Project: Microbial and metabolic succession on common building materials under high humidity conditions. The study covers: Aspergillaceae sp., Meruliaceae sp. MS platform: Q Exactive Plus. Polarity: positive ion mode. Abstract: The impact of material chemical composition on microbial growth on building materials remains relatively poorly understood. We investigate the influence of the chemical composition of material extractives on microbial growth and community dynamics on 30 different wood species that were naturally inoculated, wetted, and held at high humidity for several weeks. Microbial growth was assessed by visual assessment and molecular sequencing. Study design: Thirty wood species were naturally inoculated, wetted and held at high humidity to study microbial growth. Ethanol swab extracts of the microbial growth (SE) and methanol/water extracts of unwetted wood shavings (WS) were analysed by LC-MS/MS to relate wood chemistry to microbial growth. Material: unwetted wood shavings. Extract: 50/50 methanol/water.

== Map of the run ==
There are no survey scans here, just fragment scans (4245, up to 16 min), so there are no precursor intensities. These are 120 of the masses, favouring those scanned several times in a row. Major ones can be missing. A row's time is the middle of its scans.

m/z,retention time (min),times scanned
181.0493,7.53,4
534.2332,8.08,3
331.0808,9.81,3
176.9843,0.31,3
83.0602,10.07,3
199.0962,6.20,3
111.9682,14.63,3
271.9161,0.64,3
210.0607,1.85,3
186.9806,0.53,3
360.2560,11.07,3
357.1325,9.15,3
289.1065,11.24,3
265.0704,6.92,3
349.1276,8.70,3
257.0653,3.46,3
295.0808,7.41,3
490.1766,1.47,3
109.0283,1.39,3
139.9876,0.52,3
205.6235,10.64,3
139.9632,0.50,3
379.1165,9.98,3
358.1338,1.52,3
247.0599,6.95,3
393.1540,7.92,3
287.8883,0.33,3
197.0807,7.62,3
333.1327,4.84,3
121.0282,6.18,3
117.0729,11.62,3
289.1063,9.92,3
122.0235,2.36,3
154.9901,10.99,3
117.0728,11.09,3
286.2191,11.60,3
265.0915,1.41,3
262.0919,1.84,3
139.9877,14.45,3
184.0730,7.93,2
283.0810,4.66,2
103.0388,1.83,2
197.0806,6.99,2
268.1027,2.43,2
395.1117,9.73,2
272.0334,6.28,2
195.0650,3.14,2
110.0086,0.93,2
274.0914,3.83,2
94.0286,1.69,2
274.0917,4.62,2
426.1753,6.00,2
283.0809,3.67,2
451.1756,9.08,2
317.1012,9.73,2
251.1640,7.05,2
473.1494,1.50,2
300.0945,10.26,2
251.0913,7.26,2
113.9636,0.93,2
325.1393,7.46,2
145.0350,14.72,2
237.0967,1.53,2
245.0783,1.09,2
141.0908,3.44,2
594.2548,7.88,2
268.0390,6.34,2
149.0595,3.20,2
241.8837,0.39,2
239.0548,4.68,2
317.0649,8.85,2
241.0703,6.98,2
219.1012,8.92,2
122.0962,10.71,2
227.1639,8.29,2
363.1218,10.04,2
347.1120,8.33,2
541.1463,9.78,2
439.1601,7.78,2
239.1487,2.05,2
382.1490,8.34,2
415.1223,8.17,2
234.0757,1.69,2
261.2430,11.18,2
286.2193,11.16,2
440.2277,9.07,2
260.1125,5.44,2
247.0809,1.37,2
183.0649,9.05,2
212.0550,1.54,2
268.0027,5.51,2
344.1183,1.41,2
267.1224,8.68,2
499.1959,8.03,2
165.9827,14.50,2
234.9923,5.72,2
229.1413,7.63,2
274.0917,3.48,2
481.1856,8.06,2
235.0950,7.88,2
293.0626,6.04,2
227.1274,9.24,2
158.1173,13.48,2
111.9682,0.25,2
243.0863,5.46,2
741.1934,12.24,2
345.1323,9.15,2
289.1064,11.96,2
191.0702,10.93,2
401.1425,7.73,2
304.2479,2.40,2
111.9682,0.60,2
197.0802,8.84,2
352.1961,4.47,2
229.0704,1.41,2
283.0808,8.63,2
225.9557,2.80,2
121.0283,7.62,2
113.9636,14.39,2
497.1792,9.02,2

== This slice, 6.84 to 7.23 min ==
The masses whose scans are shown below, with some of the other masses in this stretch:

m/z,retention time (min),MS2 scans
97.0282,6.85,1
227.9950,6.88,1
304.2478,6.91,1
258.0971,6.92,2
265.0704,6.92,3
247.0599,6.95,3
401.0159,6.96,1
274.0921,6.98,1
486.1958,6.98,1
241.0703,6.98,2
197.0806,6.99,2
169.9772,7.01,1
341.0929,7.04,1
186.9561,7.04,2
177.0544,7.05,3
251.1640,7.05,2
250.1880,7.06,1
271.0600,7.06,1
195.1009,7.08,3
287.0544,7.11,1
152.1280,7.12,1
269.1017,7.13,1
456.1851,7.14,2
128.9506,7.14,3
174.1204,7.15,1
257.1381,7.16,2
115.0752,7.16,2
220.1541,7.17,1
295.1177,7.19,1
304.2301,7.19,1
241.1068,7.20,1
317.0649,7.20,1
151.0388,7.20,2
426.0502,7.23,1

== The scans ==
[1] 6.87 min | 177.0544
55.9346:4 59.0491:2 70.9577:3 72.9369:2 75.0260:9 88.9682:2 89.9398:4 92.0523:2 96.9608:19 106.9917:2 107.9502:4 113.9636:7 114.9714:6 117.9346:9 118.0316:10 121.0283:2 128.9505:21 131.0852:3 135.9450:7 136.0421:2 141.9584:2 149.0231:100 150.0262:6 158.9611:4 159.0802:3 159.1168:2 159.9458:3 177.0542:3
[M+H-H2O]+ of C10H10O4; probably Monoethyl phthalate, CCOC(=O)c1ccccc1C(=O)O or a near isomer. Estimated probability 0.78.
Chance of each structure for C10H10O4 [M+H-H2O]+:
  Monoethyl phthalate, CCOC(=O)c1ccccc1C(=O)O 0.26
  other 0.74
Peak assignments:
  m/z 149.0231 C8H5O3+ (loss of C2H4)
  m/z 177.0542 precursor

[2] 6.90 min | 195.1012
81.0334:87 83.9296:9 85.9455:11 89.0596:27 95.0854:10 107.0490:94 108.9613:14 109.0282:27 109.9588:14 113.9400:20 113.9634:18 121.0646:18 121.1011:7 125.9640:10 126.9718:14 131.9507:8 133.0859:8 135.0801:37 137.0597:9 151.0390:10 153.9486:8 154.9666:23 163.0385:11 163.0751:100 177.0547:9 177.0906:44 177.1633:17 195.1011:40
Ion C11H15O3+, likely [M+H]+ of C11H14O3; structure open. A better scan would help confirm this. Estimated probability 0.84.
Peak assignments:
  m/z 81.0334 C5H5O+
  m/z 95.0854 C7H11+
  m/z 107.0490 C7H7O+ (loss of C4H8O2)
  m/z 109.0282 C6H5O2+ (loss of C5H10O)
  m/z 121.0646 C8H9O+ (loss of C3H6O2)
  m/z 121.1011 C9H13+ (loss of C2H2O3)
  m/z 135.0801 C9H11O+ (loss of C2H4O2)
  m/z 137.0597 C8H9O2+ (loss of C3H6O)
  m/z 151.0390 C8H7O3+ (loss of C3H8)
  m/z 163.0751 C10H11O2+ (loss of CH4O)
  m/z 177.0906 C11H13O2+ (loss of H2O)
  m/z 195.1011 precursor

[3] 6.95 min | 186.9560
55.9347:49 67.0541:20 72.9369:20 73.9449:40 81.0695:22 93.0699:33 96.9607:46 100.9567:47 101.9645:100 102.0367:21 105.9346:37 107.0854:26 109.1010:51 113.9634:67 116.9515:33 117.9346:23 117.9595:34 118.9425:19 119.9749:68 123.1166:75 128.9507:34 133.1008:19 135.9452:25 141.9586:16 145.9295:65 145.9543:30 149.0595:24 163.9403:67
Reads as inorganic or metal-containing ion. Estimated probability 0.80.

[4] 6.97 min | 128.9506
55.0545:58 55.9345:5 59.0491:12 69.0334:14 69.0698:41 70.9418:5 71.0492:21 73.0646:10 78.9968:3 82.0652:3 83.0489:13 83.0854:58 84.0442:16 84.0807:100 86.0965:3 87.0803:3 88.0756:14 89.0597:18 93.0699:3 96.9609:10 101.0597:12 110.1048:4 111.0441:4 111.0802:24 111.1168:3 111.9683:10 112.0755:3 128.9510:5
Not annotated.

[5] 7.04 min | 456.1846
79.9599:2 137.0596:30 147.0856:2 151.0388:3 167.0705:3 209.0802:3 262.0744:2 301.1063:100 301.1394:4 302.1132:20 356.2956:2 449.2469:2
Best ion formula, uncertain: C19H31NNaO10+. Another ion of the same compound would help confirm this. Estimated probability 0.69.
Peak assignments:
  m/z 137.0596 C8H9O2+
  m/z 301.1063 C17H17O5+

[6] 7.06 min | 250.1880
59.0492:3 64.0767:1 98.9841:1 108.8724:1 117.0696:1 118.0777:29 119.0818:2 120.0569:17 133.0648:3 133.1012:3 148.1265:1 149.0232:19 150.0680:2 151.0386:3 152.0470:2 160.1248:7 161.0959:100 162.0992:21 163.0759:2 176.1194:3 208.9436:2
Ion C16H25O2+, likely [M+H]+ of C16H24O2; structure open. The selected precursor is its M+1 isotope peak. Estimated probability 0.78.

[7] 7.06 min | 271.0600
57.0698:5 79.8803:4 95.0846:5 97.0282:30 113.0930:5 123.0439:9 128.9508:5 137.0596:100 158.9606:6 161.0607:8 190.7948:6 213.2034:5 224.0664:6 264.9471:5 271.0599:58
The ion is C15H11O5+. A better scan would help confirm this.

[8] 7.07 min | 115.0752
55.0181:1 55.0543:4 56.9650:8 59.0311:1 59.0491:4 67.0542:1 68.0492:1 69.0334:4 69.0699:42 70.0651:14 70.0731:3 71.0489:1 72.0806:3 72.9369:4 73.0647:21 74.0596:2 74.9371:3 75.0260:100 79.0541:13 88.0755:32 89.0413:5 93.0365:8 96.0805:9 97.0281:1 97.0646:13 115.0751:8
Neutral losses: H2O to 97.0646, 2 H2O to 79.0541, C2H2O to 73.0647, CH2O2 to 69.0699. Low-mass fragments fit 70.0651 C4H8N+, 69.0699 C5H9+.

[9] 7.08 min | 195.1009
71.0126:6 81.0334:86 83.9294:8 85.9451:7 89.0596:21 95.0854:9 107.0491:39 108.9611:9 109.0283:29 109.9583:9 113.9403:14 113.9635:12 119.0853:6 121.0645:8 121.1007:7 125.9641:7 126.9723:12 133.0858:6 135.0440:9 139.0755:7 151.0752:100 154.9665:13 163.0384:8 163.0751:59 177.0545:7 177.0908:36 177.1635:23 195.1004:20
Ion C11H15O3+, likely [M+H]+ of C11H14O3; structure open. Estimated probability 0.77.
Peak assignments:
  m/z 71.0126 C3H3O2+
  m/z 81.0334 C5H5O+
  m/z 95.0854 C7H11+
  m/z 107.0491 C7H7O+ (loss of C4H8O2)
  m/z 109.0283 C6H5O2+ (loss of C5H10O)
  m/z 119.0853 C9H11+ (loss of C2H4O3)
  m/z 121.0645 C8H9O+ (loss of C3H6O2)
  m/z 121.1007 C9H13+ (loss of C2H2O3)
  m/z 135.0440 C8H7O2+ (loss of C3H8O)
  m/z 139.0755 C8H11O2+ (loss of C3H4O)
  m/z 151.0752 C9H11O2+ (loss of C2H4O)
  m/z 163.0751 C10H11O2+ (loss of CH4O)
  m/z 177.0908 C11H13O2+ (loss of H2O)
  m/z 195.1004 precursor

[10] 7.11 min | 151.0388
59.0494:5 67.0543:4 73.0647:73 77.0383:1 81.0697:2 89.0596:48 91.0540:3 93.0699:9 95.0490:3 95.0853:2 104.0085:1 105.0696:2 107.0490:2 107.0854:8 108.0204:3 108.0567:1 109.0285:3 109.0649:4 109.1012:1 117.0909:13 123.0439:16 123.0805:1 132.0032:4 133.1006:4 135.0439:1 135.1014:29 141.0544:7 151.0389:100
The ion is C8H7O3+. Another ion of the same compound would help confirm this.

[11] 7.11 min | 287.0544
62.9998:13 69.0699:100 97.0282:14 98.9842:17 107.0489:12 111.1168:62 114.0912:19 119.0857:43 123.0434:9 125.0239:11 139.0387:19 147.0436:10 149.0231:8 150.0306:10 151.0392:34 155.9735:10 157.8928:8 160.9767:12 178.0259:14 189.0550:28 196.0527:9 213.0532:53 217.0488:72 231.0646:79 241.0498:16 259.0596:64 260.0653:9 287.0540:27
The ion is C15H11O6+. Estimated probability 1.00.
Peak assignments:
  m/z 97.0282 C5H5O2+
  m/z 107.0489 C7H7O+
  m/z 123.0434 C7H7O2+
  m/z 125.0239 C6H5O3+
  m/z 139.0387 C7H7O3+
  m/z 147.0436 C9H7O2+
  m/z 149.0231 C8H5O3+
  m/z 150.0306 C8H6O3+•
  m/z 151.0392 C8H7O3+
  m/z 178.0259 C9H6O4+•
  m/z 189.0550 C11H9O3+ (loss of C4H2O3)
  m/z 213.0532 C13H9O3+ (loss of C2H2O3)
  m/z 217.0488 C12H9O4+ (loss of C3H2O2)
  m/z 231.0646 C13H11O4+ (loss of C2O2)
  m/z 241.0498 C14H9O4+ (loss of CH2O2)
  m/z 259.0596 C14H11O5+ (loss of CO)
  m/z 287.0540 precursor

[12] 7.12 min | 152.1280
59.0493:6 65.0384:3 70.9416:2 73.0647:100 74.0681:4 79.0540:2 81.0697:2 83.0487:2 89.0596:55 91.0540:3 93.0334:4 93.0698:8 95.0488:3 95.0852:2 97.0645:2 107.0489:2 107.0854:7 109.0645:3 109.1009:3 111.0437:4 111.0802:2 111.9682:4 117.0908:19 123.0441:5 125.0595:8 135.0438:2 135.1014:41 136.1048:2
Tentatively 2-(2-Ethoxyethoxy)ethanol, CCOCCOCCO (C6H14O3, [M+NH4]+). Estimated probability 0.54. Likely class: Organooxygen compounds.
Chance of each structure for C6H14O3 [M+NH4]+:
  2-(2-Ethoxyethoxy)ethanol, CCOCCOCCO 0.54
  other 0.46
Peak assignments:
  m/z 59.0493 C3H7O+
  m/z 73.0647 C4H9O+
  m/z 89.0596 C4H9O2+
  m/z 117.0908 C6H13O2+ (loss of H2O + NH3)
  m/z 135.1014 C6H15O3+ (loss of NH3)

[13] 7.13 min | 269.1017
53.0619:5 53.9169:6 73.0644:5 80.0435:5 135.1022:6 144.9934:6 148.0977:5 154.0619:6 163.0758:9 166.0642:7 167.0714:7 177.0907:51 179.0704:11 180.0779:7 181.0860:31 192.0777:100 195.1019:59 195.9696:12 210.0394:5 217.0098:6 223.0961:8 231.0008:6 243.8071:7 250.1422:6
Best ion formula, uncertain: C13H17O6+. Estimated probability 0.87.
Chance of each structure for C13H16O6 [M+H]+:
  2-(3,4-dimethoxy-2-methylphenyl)-2-methylpropanedioic acid, COc1ccc(C(C)(C(=O)O)C(=O)O)c(C)c1OC 0.09
  adamantane-1,3,5-tricarboxylic acid, O=C(O)C12CC3CC(C(=O)O)(C1)CC(C(=O)O)(C3)C2 0.05
  other 0.86
Peak assignments:
  m/z 73.0644 C4H9O+
  m/z 163.0758 C10H11O2+
  m/z 177.0907 C11H13O2+ (loss of C2H4O4)
  m/z 179.0704 C10H11O3+ (loss of C3H6O3)
  m/z 181.0860 C10H13O3+ (loss of C3H4O3)
  m/z 192.0777 C11H12O3+•
  m/z 195.1019 C11H15O3+ (loss of C2H2O3)
  m/z 223.0961 C12H15O4+ (loss of CH2O2)

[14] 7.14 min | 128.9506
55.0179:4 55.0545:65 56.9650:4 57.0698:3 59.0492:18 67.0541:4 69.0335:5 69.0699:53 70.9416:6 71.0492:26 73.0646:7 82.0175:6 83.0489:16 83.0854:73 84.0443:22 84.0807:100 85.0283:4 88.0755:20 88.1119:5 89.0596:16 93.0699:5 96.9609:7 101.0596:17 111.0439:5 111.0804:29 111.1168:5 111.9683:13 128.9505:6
No confident match or formula.

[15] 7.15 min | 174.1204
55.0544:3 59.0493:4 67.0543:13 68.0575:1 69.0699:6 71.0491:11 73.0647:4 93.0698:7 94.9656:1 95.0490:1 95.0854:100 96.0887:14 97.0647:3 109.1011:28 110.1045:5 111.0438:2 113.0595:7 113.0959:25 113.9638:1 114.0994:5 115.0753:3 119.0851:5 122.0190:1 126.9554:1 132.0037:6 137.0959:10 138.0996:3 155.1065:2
Ion C9H17O3+, likely [M+H]+ of C9H16O3; structure open. The selected precursor is its M+1 isotope peak. Estimated probability 0.90.

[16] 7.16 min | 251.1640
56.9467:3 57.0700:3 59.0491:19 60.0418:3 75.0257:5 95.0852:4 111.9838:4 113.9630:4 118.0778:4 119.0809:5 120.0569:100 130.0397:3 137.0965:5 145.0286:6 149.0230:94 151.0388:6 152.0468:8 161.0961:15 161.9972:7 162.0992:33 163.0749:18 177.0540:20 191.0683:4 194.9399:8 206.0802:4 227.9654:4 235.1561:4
Ion C15H23O3+, likely [M+H]+ of C15H22O3; structure open. Estimated probability 0.90. Likely class: Benzene and substituted derivatives.
Peak assignments:
  m/z 59.0491 C3H7O+
  m/z 95.0852 C7H11+
  m/z 120.0569 C8H8O+•
  m/z 137.0965 C9H13O+
  m/z 151.0388 C8H7O3+
  m/z 161.0961 C11H13O+ (loss of C4H10O2)
  m/z 163.0749 C10H11O2+ (loss of C5H12O)

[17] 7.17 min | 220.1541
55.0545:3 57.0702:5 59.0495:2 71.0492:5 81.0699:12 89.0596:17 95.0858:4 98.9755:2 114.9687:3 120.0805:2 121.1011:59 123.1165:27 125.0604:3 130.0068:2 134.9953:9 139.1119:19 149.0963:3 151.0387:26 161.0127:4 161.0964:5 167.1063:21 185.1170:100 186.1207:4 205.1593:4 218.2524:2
Ion C10H22NO4+, likely [M+NH4]+ of C10H18O4; structure open. Estimated probability 0.95.
Peak assignments:
  m/z 57.0702 C4H9+
  m/z 71.0492 C4H7O+
  m/z 81.0699 C6H9+
  m/z 89.0596 C4H9O2+
  m/z 95.0858 C7H11+
  m/z 121.1011 C9H13+
  m/z 123.1165 C9H15+
  m/z 139.1119 C9H15O+
  m/z 167.1063 C10H15O2+ (loss of 2 H2O + NH3)
  m/z 185.1170 C10H17O3+ (loss of H2O + NH3)

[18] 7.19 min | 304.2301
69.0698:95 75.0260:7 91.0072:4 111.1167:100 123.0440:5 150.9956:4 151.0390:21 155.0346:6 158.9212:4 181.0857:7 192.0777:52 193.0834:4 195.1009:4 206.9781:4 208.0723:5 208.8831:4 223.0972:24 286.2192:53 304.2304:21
Neutral losses: H2O to 286.2192. Low-mass fragments fit 111.1167 C8H15+, 69.0698 C5H9+. Formula candidates: C16H34NO2S+ 0.46.

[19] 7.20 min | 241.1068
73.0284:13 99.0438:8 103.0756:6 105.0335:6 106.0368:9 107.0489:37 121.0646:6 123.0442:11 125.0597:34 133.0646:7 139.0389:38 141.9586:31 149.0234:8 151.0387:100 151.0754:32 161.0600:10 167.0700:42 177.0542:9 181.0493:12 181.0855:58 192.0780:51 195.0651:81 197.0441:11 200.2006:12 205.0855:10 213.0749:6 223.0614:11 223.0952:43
Ion C12H17O5+, likely [M+H]+ of C12H16O5; structure open. Estimated probability 0.91.
Peak assignments:
  m/z 73.0284 C3H5O2+
  m/z 99.0438 C5H7O2+
  m/z 103.0756 C5H11O2+
  m/z 105.0335 C7H5O+
  m/z 107.0489 C7H7O+
  m/z 121.0646 C8H9O+
  m/z 123.0442 C7H7O2+
  m/z 125.0597 C7H9O2+
  m/z 133.0646 C9H9O+
  m/z 139.0389 C7H7O3+
  m/z 151.0387 C8H7O3+ (loss of C4H10O2)
  m/z 151.0754 C9H11O2+ (loss of C3H6O3)
  m/z 161.0600 C10H9O2+
  m/z 167.0700 C9H11O3+ (loss of C3H6O2)
  m/z 177.0542 C10H9O3+
  m/z 181.0493 C9H9O4+ (loss of C3H8O)
  m/z 181.0855 C10H13O3+ (loss of C2H4O2)
  m/z 192.0780 C11H12O3+•
  m/z 195.0651 C10H11O4+ (loss of C2H6O)
  m/z 197.0441 C9H9O5+ (loss of C3H8)
  m/z 205.0855 C12H13O3+ (loss of 2 H2O)
  m/z 213.0749 C10H13O5+ (loss of C2H4)
  m/z 223.0952 C12H15O4+ (loss of H2O)

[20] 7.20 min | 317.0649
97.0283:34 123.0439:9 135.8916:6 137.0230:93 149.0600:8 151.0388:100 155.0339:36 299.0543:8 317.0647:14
The ion is C16H13O7+. Estimated probability 0.98.
Peak assignments:
  m/z 97.0283 C5H5O2+
  m/z 123.0439 C7H7O2+
  m/z 137.0230 C7H5O3+
  m/z 149.0600 C9H9O2+
  m/z 151.0388 C8H7O3+
  m/z 155.0339 C7H7O4+
  m/z 299.0543 C16H11O6+ (loss of H2O)
  m/z 317.0647 precursor

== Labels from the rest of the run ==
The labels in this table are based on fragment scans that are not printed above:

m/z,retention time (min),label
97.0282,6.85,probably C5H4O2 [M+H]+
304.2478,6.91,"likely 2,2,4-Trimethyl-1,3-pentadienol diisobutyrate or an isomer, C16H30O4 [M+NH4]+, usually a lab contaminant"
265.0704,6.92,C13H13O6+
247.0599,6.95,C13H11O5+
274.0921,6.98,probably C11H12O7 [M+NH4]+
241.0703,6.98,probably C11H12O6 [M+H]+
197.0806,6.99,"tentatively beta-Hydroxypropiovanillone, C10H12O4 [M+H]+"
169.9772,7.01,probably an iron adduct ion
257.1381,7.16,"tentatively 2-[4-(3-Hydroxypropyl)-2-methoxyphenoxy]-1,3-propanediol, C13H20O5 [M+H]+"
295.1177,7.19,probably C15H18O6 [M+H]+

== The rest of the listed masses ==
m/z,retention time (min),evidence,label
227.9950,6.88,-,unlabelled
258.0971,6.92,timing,probably [M+NH4]+ of the molecule that gives 241.0703 (C11H12O6)
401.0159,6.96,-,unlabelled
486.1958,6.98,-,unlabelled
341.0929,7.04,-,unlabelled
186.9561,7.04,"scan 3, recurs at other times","probably an inorganic or metal-containing ion (perhaps background, or a peak's tail)"
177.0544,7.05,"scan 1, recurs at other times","likely Monoethyl phthalate or an isomer, C10H10O4 [M+H-H2O]+, usually a lab contaminant (perhaps background, or a peak's tail)"
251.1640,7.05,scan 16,probably C15H22O3 [M+H]+
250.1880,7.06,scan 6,perhaps an isotope peak of C16H25O2+
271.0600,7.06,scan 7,probably C15H11O5+
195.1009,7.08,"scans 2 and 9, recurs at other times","probably C11H14O3 [M+H]+ (perhaps background, or a peak's tail)"
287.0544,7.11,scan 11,C15H11O6+
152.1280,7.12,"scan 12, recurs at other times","tentatively 2-(2-Ethoxyethoxy)ethanol, C6H14O3 [M+NH4]+, usually a lab contaminant (perhaps background, or a peak's tail)"
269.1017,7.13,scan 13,tentatively C13H17O6+
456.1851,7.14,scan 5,tentatively C19H31NNaO10+
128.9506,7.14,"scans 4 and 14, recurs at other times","unlabelled (perhaps background, or a peak's tail)"
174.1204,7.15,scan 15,perhaps an isotope peak of C9H17O3+
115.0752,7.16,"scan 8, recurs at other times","unlabelled (perhaps background, or a peak's tail)"
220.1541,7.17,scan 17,probably C10H18O4 [M+NH4]+
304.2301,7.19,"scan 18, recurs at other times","unlabelled (perhaps background, or a peak's tail)"
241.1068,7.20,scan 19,probably C12H16O5 [M+H]+
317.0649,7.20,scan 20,C16H13O7+
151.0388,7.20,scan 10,probably C8H7O3+
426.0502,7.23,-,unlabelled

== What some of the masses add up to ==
- At 6.98 min, 2 masses probably come from one molecule, C11H12O6: 241.0703 [M+H]+ and 258.0971 [M+NH4]+.